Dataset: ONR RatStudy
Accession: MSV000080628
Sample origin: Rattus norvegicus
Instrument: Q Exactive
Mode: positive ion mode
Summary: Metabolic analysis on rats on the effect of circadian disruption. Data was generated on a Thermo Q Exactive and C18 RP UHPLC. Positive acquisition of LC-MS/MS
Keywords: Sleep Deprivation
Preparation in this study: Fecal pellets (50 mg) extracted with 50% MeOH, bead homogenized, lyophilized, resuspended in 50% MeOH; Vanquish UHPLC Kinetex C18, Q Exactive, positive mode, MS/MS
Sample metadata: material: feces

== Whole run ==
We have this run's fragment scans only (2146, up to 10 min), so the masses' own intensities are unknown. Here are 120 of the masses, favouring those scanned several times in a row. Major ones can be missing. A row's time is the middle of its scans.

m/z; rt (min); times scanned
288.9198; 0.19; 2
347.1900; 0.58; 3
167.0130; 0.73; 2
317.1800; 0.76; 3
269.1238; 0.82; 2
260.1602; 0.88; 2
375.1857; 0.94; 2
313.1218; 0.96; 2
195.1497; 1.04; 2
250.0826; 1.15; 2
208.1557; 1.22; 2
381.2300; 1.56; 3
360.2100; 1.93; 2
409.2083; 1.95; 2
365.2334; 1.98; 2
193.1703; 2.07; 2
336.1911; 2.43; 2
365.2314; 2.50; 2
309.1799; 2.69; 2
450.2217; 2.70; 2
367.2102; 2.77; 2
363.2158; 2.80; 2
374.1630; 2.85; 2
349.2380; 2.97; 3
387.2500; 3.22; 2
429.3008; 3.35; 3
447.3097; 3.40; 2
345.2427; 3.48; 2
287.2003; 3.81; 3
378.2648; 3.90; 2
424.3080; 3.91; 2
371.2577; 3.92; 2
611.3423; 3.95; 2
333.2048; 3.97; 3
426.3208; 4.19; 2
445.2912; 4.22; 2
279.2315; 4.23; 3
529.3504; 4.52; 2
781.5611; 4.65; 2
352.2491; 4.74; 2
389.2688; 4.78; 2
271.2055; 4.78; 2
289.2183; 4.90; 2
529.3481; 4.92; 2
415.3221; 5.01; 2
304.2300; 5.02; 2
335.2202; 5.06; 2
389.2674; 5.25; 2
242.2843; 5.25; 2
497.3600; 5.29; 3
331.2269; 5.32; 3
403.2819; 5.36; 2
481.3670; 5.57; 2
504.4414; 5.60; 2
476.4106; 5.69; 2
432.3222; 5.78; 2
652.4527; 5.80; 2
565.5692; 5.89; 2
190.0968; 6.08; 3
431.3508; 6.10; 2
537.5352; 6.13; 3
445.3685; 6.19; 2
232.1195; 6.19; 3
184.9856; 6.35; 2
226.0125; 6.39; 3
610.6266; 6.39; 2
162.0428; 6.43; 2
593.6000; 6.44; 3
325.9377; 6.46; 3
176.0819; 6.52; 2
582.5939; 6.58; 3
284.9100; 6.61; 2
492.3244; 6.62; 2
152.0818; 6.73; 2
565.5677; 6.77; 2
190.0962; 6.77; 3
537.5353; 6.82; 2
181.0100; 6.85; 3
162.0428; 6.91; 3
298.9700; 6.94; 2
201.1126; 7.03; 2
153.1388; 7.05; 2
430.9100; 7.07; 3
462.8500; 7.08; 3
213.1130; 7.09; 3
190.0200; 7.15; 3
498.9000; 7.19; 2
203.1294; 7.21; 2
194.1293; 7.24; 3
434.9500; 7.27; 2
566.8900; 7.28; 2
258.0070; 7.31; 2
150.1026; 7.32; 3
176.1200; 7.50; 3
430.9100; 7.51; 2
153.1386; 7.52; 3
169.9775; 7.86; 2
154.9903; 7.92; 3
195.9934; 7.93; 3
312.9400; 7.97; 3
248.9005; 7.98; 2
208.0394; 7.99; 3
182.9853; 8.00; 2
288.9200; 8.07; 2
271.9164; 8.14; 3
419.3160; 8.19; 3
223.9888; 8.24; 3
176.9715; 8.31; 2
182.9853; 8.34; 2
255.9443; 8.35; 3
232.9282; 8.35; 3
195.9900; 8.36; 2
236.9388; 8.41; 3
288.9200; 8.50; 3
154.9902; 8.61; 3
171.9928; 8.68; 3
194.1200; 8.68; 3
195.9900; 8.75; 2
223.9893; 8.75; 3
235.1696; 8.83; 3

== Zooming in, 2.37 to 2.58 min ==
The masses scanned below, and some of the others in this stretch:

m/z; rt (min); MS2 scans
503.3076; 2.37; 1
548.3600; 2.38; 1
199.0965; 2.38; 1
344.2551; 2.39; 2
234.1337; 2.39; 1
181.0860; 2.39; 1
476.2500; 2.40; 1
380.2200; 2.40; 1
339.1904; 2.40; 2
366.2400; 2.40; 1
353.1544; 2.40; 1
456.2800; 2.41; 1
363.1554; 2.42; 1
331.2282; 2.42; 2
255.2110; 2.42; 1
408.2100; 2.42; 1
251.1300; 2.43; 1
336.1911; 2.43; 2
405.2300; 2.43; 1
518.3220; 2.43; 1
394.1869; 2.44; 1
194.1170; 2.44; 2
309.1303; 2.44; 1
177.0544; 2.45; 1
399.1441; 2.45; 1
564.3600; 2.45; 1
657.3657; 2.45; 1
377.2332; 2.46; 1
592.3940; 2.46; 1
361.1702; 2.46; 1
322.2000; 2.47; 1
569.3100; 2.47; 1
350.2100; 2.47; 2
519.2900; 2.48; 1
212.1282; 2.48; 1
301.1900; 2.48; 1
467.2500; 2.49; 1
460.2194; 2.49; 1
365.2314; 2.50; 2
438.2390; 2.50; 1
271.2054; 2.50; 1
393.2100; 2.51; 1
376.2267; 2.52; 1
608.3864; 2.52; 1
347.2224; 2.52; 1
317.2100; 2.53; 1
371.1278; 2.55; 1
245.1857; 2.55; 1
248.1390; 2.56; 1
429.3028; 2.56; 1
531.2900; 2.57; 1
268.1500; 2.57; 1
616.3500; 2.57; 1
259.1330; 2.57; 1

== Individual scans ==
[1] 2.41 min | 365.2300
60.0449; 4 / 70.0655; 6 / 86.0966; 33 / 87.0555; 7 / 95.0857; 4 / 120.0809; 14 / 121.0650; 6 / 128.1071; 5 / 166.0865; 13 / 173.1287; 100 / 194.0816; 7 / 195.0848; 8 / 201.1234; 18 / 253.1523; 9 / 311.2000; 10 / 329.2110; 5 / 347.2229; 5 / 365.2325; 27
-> Small ions: 120.0809 C8H10N+, 87.0555 C3H7N2O+, 86.0966 C5H12N+, 70.0655 C4H8N+. Often a marker: 86.0966 (leucine or isoleucine immonium); isomers are possible. Tentative formulas, best first: C17H29N6O3+, score 0.13; C16H33N2O7+, score 0.11. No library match.

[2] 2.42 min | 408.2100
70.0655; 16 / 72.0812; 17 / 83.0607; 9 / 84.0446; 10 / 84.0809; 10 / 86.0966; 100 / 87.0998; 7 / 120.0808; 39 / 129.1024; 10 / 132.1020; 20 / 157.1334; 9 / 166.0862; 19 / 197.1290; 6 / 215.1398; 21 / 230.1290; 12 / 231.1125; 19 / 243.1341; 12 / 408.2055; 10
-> Likely formula C20H29N3O6 ([M+H]+, ion C20H30N3O6+). Estimated probability 0.96. Class: Polypeptides.
Fragment ions: 70.0655 C4H8N+; 72.0812 C4H10N+; 83.0607 C4H7N2+; 84.0446 C4H6NO+; 84.0809 C5H10N+; 86.0966 C5H12N+; 120.0808 C8H10N+; 129.1024 C6H13N2O+; 132.1020 C6H14NO2+; 157.1334 C8H17N2O+; 166.0862 C9H12NO2+; 197.1290 C10H17N2O2+; 215.1398 C10H19N2O3+; 230.1290 C13H16N3O+; 231.1125 C13H15N2O2+; 243.1341 C11H19N2O4+
Structure candidates for C20H29N3O6 [M+H]+, most likely first: Glu-Phe-Ile, CCC(C)C(NC(=O)C(Cc1ccccc1)NC(=O)C(N)CCC(=O)O)C(=O)O (10%); Glu-Ile-Phe, CCC(C)C(NC(=O)C(N)CCC(=O)O)C(=O)NC(Cc1ccccc1)C(=O)O (7%); not listed (83%)

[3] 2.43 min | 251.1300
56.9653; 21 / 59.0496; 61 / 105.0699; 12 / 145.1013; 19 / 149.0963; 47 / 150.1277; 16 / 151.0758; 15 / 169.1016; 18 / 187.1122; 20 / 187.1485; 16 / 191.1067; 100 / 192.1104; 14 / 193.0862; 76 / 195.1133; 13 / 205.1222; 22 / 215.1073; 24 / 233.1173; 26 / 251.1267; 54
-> Small ions: 150.1277 C10H16N+, 145.1013 C11H13+, 105.0699 C8H9+, 59.0496 C3H7O+. No confident formula. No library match.

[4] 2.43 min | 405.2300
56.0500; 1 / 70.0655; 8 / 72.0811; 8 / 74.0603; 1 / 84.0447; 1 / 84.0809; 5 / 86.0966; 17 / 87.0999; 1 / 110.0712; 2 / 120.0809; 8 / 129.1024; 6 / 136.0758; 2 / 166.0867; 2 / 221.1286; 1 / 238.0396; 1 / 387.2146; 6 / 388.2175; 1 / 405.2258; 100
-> Small ions: 120.0809 C8H10N+, 86.0966 C5H12N+, 84.0809 C5H10N+, 84.0447 C4H6NO+, 74.0603 C3H8NO+, 72.0811 C4H10N+, 70.0655 C4H8N+, 56.0500 C3H6N+. Often a marker: 120.0809 (phenylalanine immonium), 86.0966 (leucine or isoleucine immonium), 84.0809 (lysine or pipecolate immonium); isomers are possible. No confident formula. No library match.

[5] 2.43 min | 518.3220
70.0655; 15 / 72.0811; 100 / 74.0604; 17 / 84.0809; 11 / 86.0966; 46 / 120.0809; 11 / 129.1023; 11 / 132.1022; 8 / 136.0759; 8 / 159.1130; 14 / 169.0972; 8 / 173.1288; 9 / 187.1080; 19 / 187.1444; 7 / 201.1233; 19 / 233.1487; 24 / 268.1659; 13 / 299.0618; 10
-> Tentative composition C23H44N5O8+. Estimated probability 0.52.
Fragment ions: 70.0655 C4H8N+; 72.0811 C4H10N+; 74.0604 C3H8NO+; 84.0809 C5H10N+; 86.0966 C5H12N+; 120.0809 C8H10N+; 129.1023 C6H13N2O+; 132.1022 C6H14NO2+; 136.0759 C8H10NO+; 159.1130 C7H15N2O2+; 169.0972 C8H13N2O2+; 173.1288 C8H17N2O2+; 187.1080 C8H15N2O3+; 187.1444 C9H19N2O2+; 201.1233 C9H17N2O3+; 233.1487 C10H21N2O4+; 268.1659 C13H22N3O3+

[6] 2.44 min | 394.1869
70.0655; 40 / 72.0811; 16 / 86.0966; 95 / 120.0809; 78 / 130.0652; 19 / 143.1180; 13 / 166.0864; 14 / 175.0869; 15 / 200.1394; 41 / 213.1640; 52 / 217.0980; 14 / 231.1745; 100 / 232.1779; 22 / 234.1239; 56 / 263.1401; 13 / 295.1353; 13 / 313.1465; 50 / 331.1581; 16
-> Tentative composition C20H28NO7+. A better scan would help confirm this. Estimated probability 0.77.
Fragment ions: 166.0864 C9H12NO2+; 213.1640 C16H21+; 231.1745 C16H23O+; 234.1239 C14H18O3+•

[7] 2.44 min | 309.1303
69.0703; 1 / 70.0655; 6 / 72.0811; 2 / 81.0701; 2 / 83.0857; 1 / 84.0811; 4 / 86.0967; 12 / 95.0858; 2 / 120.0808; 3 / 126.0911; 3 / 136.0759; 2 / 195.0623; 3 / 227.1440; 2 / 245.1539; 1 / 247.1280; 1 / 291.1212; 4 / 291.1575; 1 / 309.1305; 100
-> Losses from the precursor: H2O to 291.1212. Small ions: 120.0808 C8H10N+, 95.0858 C7H11+, 86.0967 C5H12N+, 84.0811 C5H10N+, 83.0857 C6H11+, 81.0701 C6H9+, 72.0811 C4H10N+, 70.0655 C4H8N+, 69.0703 C5H9+. Often a marker: 120.0808 (phenylalanine immonium), 86.0967 (leucine or isoleucine immonium), 84.0811 (lysine or pipecolate immonium); isomers are possible. Tentative formulas, best first: C12H25N2O3S2+, score 0.21. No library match.

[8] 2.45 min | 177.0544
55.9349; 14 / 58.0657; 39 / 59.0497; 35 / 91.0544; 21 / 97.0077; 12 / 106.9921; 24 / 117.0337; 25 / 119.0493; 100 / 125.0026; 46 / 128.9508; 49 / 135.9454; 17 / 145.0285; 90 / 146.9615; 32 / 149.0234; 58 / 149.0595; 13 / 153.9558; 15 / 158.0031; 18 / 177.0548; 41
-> Tentative composition C10H9O3+.

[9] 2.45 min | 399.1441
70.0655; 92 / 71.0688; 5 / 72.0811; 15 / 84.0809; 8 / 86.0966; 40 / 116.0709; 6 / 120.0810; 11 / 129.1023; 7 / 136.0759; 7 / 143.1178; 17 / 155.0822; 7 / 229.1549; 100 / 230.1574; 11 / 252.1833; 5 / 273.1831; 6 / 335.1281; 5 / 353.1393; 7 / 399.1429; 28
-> Small ions: 120.0810 C8H10N+, 116.0709 C5H10NO2+, 86.0966 C5H12N+, 84.0809 C5H10N+, 72.0811 C4H10N+, 70.0655 C4H8N+. Often a marker: 86.0966 (leucine or isoleucine immonium), 70.0655 (proline immonium); isomers are possible. No confident formula. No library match.

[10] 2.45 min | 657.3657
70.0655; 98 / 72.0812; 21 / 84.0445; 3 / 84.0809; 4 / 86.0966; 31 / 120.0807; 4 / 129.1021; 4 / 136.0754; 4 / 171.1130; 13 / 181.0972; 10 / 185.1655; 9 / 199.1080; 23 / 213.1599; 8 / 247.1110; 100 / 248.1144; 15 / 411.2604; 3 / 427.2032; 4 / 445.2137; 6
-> Small ions: 86.0966 C5H12N+, 72.0812 C4H10N+, 70.0655 C4H8N+. Often a marker: 86.0966 (leucine or isoleucine immonium), 70.0655 (proline immonium); isomers are possible. No confident formula. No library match.

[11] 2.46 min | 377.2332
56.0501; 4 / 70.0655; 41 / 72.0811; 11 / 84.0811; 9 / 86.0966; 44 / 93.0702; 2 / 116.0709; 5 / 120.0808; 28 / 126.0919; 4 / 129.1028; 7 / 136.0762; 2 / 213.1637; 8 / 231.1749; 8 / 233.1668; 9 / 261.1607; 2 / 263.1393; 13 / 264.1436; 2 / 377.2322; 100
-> Losses from the precursor: C6H10O4 to 231.1749. Small ions: 129.1028 C6H13N2O+, 126.0919 C7H12NO+, 120.0808 C8H10N+, 116.0709 C5H10NO2+, 86.0966 C5H12N+, 84.0811 C5H10N+, 72.0811 C4H10N+, 70.0655 C4H8N+, 56.0501 C3H6N+. Often a marker: 120.0808 (phenylalanine immonium), 86.0966 (leucine or isoleucine immonium), 84.0811 (lysine or pipecolate immonium); isomers are possible. No confident formula. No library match.

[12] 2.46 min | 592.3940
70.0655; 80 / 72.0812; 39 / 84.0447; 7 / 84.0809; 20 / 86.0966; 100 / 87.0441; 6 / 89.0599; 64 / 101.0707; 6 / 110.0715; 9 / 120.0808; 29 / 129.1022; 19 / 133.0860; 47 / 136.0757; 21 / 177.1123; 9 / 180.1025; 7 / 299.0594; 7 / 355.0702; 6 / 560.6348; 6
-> Tentative composition C26H58NO13+. Estimated probability 0.71. Class: Organooxygen compounds. A better scan would help confirm this.
Fragment ions: 87.0441 C4H7O2+; 89.0599 C4H9O2+; 133.0860 C6H13O3+; 177.1123 C8H17O4+; 180.1025 C10H14NO2+; 299.0594 C9H15O11+

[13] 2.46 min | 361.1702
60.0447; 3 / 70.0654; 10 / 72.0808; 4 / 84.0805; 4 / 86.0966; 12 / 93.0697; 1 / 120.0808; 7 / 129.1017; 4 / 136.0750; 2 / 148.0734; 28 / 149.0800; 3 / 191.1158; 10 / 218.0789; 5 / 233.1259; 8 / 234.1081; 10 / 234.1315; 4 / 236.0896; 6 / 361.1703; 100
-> Tentative composition C14H25N4O7+. This spectrum alone may not be enough to confirm it. Estimated probability 0.59.
Fragment ions: 60.0447 C2H6NO+; 70.0654 C4H8N+; 72.0808 C4H10N+; 84.0805 C5H10N+; 86.0966 C5H12N+; 93.0697 C7H9+; 120.0808 C8H10N+; 129.1017 C6H13N2O+; 136.0750 C8H10NO+; 234.1081 C8H16N3O5+; 361.1703 C14H25N4O7+ (precursor)

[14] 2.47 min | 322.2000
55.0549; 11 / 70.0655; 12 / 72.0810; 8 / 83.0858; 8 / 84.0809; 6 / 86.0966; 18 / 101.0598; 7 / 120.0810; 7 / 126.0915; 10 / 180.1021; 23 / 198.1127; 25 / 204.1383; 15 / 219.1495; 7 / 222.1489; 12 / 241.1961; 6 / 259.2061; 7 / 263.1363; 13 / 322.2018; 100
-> Tentative composition C18H28NO4+. Estimated probability 0.79.
Fragment ions: 55.0549 C4H7+; 70.0655 C4H8N+; 72.0810 C4H10N+; 83.0858 C6H11+; 84.0809 C5H10N+; 86.0966 C5H12N+; 101.0598 C5H9O2+; 120.0810 C8H10N+; 126.0915 C7H12NO+; 180.1021 C10H14NO2+; 198.1127 C10H16NO3+; 204.1383 C13H18NO+; 222.1489 C13H20NO2+; 322.2018 C18H28NO4+ (precursor)

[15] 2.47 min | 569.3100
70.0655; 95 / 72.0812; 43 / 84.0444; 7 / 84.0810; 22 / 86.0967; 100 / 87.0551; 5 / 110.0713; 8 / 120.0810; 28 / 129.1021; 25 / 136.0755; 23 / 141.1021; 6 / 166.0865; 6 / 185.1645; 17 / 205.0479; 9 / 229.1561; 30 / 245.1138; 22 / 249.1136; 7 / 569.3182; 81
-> Small ions: 120.0810 C8H10N+, 87.0551 C3H7N2O+, 86.0967 C5H12N+, 84.0810 C5H10N+, 84.0444 C4H6NO+, 72.0812 C4H10N+, 70.0655 C4H8N+. Often a marker: 120.0810 (phenylalanine immonium), 86.0967 (leucine or isoleucine immonium), 84.0810 (lysine or pipecolate immonium); isomers are possible. No confident formula. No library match.

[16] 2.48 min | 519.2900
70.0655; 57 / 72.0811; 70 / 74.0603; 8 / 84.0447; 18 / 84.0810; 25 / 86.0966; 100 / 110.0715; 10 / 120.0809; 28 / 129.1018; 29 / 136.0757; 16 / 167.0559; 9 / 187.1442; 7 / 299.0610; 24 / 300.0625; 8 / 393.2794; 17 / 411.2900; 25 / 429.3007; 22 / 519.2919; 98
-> Small ions: 120.0809 C8H10N+, 86.0966 C5H12N+, 84.0810 C5H10N+, 84.0447 C4H6NO+, 74.0603 C3H8NO+, 72.0811 C4H10N+, 70.0655 C4H8N+. Often a marker: 120.0809 (phenylalanine immonium), 86.0966 (leucine or isoleucine immonium), 84.0810 (lysine or pipecolate immonium); isomers are possible. No confident formula. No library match.

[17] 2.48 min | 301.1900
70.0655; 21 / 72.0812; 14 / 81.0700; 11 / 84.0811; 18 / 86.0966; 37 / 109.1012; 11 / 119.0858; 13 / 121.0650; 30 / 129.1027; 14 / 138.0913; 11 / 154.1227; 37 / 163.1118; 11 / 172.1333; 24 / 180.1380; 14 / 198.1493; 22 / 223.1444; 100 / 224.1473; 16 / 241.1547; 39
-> Losses from the precursor: C6H6 to 223.1444. Small ions: 129.1027 C6H13N2O+, 119.0858 C9H11+, 109.1012 C8H13+, 86.0966 C5H12N+, 84.0811 C5H10N+, 81.0700 C6H9+, 72.0812 C4H10N+, 70.0655 C4H8N+. Often a marker: 86.0966 (leucine or isoleucine immonium), 84.0811 (lysine or pipecolate immonium), 70.0655 (proline immonium); isomers are possible. No confident formula. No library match.

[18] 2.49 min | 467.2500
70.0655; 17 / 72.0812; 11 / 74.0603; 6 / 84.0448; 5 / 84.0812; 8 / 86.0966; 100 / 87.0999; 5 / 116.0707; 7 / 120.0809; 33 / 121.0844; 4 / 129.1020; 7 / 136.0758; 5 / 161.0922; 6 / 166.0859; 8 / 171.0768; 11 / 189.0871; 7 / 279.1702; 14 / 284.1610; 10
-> Tentative composition C22H35N4O7+. Estimated probability 0.61.
Fragment ions: 70.0655 C4H8N+; 72.0812 C4H10N+; 74.0603 C3H8NO+; 84.0448 C4H6NO+; 84.0812 C5H10N+; 86.0966 C5H12N+; 116.0707 C5H10NO2+; 120.0809 C8H10N+; 129.1020 C6H13N2O+; 136.0758 C8H10NO+; 161.0922 C6H13N2O3+; 166.0859 C9H12NO2+; 171.0768 C7H11N2O3+; 189.0871 C7H13N2O4+; 279.1702 C15H23N2O3+; 284.1610 C13H22N3O4+

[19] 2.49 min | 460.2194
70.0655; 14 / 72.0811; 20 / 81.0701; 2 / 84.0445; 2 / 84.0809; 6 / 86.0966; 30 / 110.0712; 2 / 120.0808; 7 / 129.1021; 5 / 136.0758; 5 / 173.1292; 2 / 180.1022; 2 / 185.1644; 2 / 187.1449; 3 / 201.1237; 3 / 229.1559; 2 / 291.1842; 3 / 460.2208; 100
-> Likely formula C25H31N3O4 ([M+Na]+, ion C25H31N3NaO4+). Estimated probability 0.72.
Fragment ions: 70.0655 C4H8N+; 72.0811 C4H10N+; 81.0701 C6H9+; 84.0445 C4H6NO+; 84.0809 C5H10N+; 86.0966 C5H12N+; 110.0712 C5H8N3+; 120.0808 C8H10N+; 129.1021 C6H13N2O+; 136.0758 C8H10NO+; 180.1022 C10H14NO2+; 185.1644 C10H21N2O+; 201.1237 C9H17N2O3+; 460.2208 C25H31N3NaO4+ (precursor)
Structure candidates for C25H31N3O4 [M+Na]+, most likely first: Dicoumaroyl Spermidine, O=C(C=Cc1ccc(O)cc1)NCCCCNCCCNC(=O)C=Cc1ccc(O)cc1 (14%); O=C1CC(c2ccc(O)cc2)NCCCN(C(=O)C=Cc2ccc(O)cc2)CCCCN1 (13%); Lunarine, O=C1CCC23C=CC(=O)NCCCCNCCCNC(=O)C=Cc4ccc(c2c4)OC3C1 (8%); not listed (65%)

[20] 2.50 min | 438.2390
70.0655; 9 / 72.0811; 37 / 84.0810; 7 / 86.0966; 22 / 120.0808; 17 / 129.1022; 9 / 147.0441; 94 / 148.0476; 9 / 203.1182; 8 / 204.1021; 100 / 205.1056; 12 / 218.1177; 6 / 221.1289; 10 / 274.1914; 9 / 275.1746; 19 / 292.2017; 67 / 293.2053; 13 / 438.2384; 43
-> Comes out with scan 19, and together they fit one molecule, C25H31N3O4, as [M+Na]+ there and [M+H]+ here. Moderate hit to Dicoumaroyl Spermidine, O=C(C=Cc1ccc(O)cc1)NCCCCNCCCNC(=O)C=Cc1ccc(O)cc1; C25H31N3O4 as [M+H]+. The formula is firmer than the structure. (Benzenoids > Benzene and substituted derivatives).
Fragment ions: 72.0811 C4H10N+; 147.0441 C9H7O2+; 203.1182 C12H15N2O+; 204.1021 C12H14NO2+; 221.1289 C12H17N2O2+; 274.1914 C16H24N3O+; 275.1746 C16H23N2O2+; 292.2017 C16H26N3O2+; 438.2384 C25H32N3O4+ (precursor)

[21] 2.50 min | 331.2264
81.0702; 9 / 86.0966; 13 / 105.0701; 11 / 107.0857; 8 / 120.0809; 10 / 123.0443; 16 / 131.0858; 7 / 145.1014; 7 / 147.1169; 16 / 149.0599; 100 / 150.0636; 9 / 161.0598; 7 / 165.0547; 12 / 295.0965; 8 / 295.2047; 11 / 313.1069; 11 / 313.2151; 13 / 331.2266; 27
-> Losses from the precursor: H2O to 313.2151, 2 H2O to 295.2047. Small ions: 147.1169 C11H15+, 145.1014 C11H13+, 131.0858 C10H11+, 120.0809 C8H10N+, 107.0857 C8H11+, 105.0701 C8H9+, 86.0966 C5H12N+, 81.0702 C6H9+. No confident formula. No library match.

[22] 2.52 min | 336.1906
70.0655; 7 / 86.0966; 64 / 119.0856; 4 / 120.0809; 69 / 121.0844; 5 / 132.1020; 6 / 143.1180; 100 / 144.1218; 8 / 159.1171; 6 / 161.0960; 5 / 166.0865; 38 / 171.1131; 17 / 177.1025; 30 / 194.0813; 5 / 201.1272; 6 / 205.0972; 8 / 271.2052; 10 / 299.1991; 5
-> [M+H]+ of C17H25N3O4; a weak lead is Gly-Leu-Phe, CC(C)CC(NC(=O)CN)C(=O)NC(Cc1ccccc1)C(=O)O or something close to it. Estimated probability 0.51.
Fragment ions: 70.0655 C4H8N+; 86.0966 C5H12N+; 119.0856 C9H11+; 120.0809 C8H10N+; 132.1020 C6H14NO2+; 143.1180 C7H15N2O+; 159.1171 C12H15+; 161.0960 C11H13O+; 166.0865 C9H12NO2+; 171.1131 C8H15N2O2+; 177.1025 C10H13N2O+; 194.0813 C10H12NO3+; 201.1272 C14H17O+; 205.0972 C11H13N2O2+
Structure candidates for C17H25N3O4 [M+H]+, most likely first: Gly-Leu-Phe, CC(C)CC(NC(=O)CN)C(=O)NC(Cc1ccccc1)C(=O)O (29%); Gly-Phe-Leu, CC(C)CC(NC(=O)C(Cc1ccccc1)NC(=O)CN)C(=O)O (5%); Gly-Phe-Ile, CCC(C)C(NC(=O)C(Cc1ccccc1)NC(=O)CN)C(=O)O (5%); Gly-Ile-Phe, CCC(C)C(NC(=O)CN)C(=O)NC(Cc1ccccc1)C(=O)O (5%); not listed (56%)

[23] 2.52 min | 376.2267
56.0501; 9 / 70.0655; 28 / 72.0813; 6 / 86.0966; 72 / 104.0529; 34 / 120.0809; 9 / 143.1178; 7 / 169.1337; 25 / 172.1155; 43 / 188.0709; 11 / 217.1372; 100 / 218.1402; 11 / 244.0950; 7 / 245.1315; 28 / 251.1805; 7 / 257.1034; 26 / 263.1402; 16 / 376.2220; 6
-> Tentative composition C17H34N3O4S+. A better scan would help confirm this. Estimated probability 0.71.
Fragment ions: 56.0501 C3H6N+; 70.0655 C4H8N+; 72.0813 C4H10N+; 86.0966 C5H12N+; 104.0529 C4H10NS+; 120.0809 C8H10N+; 143.1178 C7H15N2O+; 169.1337 C9H17N2O+; 172.1155 C9H18NS+; 188.0709 C11H10NO2+; 217.1372 C10H21N2OS+; 245.1315 C11H21N2O2S+; 251.1805 C11H27N2O2S+

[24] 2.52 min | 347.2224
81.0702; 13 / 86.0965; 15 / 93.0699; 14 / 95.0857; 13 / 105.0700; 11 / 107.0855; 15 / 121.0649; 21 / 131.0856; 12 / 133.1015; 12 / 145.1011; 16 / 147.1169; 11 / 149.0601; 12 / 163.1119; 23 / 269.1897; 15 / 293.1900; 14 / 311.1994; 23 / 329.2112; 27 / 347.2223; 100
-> Losses from the precursor: H2O to 329.2112, 3 H2O to 293.1900. Small ions: 147.1169 C11H15+, 145.1011 C11H13+, 133.1015 C10H13+, 131.0856 C10H11+, 107.0855 C8H11+, 105.0700 C8H9+, 95.0857 C7H11+, 93.0699 C7H9+, 86.0965 C5H12N+, 81.0702 C6H9+. Often a marker: 86.0965 (leucine or isoleucine immonium); isomers are possible. No confident formula. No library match.

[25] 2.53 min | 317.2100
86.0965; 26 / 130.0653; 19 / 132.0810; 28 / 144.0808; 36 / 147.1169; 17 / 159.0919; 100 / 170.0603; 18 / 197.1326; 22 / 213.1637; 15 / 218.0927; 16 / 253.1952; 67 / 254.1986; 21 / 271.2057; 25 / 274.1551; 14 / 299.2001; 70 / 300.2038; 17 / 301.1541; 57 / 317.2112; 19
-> Losses from the precursor: H2O to 299.2001, CH2O2 to 271.2057, CH2O2 + H2O to 253.1952. Small ions: 147.1169 C11H15+, 86.0965 C5H12N+. Often a marker: 86.0965 (leucine or isoleucine immonium); isomers are possible. No confident formula. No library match.

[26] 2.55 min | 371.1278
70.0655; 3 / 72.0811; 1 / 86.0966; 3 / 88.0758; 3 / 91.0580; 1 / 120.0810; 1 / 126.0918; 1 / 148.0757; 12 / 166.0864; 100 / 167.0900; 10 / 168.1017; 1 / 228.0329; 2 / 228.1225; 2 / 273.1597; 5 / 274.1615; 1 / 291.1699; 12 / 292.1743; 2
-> Losses from the precursor: SO3 to 291.1699. Tentative formulas, best first: C16H23N2O6S+, score 0.18. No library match.

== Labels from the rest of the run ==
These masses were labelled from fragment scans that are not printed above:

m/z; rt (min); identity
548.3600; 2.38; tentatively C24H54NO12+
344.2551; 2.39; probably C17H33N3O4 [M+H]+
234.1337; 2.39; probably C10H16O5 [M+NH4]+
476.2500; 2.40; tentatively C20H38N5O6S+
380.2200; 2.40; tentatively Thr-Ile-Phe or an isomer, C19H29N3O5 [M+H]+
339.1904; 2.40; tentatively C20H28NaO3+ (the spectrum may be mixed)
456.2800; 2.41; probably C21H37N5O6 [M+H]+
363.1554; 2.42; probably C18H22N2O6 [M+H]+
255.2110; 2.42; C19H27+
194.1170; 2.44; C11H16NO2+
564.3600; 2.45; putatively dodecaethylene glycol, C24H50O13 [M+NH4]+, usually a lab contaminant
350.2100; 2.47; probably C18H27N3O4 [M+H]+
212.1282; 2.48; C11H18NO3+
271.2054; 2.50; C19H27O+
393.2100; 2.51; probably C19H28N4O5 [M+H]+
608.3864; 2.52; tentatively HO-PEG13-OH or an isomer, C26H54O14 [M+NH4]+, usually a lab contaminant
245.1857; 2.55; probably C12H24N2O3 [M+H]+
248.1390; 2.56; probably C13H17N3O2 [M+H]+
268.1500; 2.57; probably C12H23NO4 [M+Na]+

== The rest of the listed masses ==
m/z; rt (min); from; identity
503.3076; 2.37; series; likely a PEG-type polymer or detergent, one of a series 44.026 Da apart in neutral mass
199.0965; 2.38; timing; probably [M+H-H2O]+ of the molecule that gives 234.1337 (C10H16O5)
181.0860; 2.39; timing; probably [M+H-2H2O]+ of the molecule that gives 234.1337 (C10H16O5)
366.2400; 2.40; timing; probably [M+Na]+ of the molecule that gives 344.2551 (C17H33N3O4)
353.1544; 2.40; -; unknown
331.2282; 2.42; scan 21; unknown
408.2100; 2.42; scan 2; probably C20H29N3O6 [M+H]+
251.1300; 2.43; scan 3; unknown
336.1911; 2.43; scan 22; tentatively Gly-Leu-Phe or an isomer, C17H25N3O4 [M+H]+
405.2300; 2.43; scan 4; unknown
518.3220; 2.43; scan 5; tentatively C23H44N5O8+
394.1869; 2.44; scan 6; tentatively C20H28NO7+
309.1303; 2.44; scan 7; unknown
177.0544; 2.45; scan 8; tentatively C10H9O3+
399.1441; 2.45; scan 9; unknown
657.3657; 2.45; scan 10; unknown
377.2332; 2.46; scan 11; unknown
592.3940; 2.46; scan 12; tentatively C26H58NO13+
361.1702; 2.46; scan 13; tentatively C14H25N4O7+
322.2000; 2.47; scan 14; tentatively C18H28NO4+
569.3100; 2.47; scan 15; unknown
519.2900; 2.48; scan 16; unknown
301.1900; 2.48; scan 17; unknown
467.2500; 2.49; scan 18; tentatively C22H35N4O7+
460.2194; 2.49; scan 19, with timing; probably [M+Na]+ of the molecule that gives 438.2390 (tentatively Dicoumaroyl Spermidine or an isomer)
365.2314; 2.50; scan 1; unknown
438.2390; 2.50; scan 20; tentatively Dicoumaroyl Spermidine or an isomer, C25H31N3O4 [M+H]+
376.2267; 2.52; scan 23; tentatively C17H34N3O4S+
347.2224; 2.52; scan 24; unknown
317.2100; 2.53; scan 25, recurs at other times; unknown (perhaps background, or a peak's tail)
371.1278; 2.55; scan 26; unknown
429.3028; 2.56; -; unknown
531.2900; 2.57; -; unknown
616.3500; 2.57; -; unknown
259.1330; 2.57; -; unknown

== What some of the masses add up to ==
- At 2.39 min, 2 masses probably come from one molecule, C17H33N3O4: 344.2551 [M+H]+ and 366.2400 [M+Na]+.
- At 2.39 min, 3 masses probably come from one molecule, C10H16O5: 234.1337 [M+NH4]+, 199.0965 [M+H-H2O]+ and 181.0860 [M+H-2H2O]+.
- At 2.50 min, 2 masses probably come from one molecule, tentatively Dicoumaroyl Spermidine or an isomer (C25H31N3O4): 438.2390 [M+H]+ and 460.2194 [M+Na]+.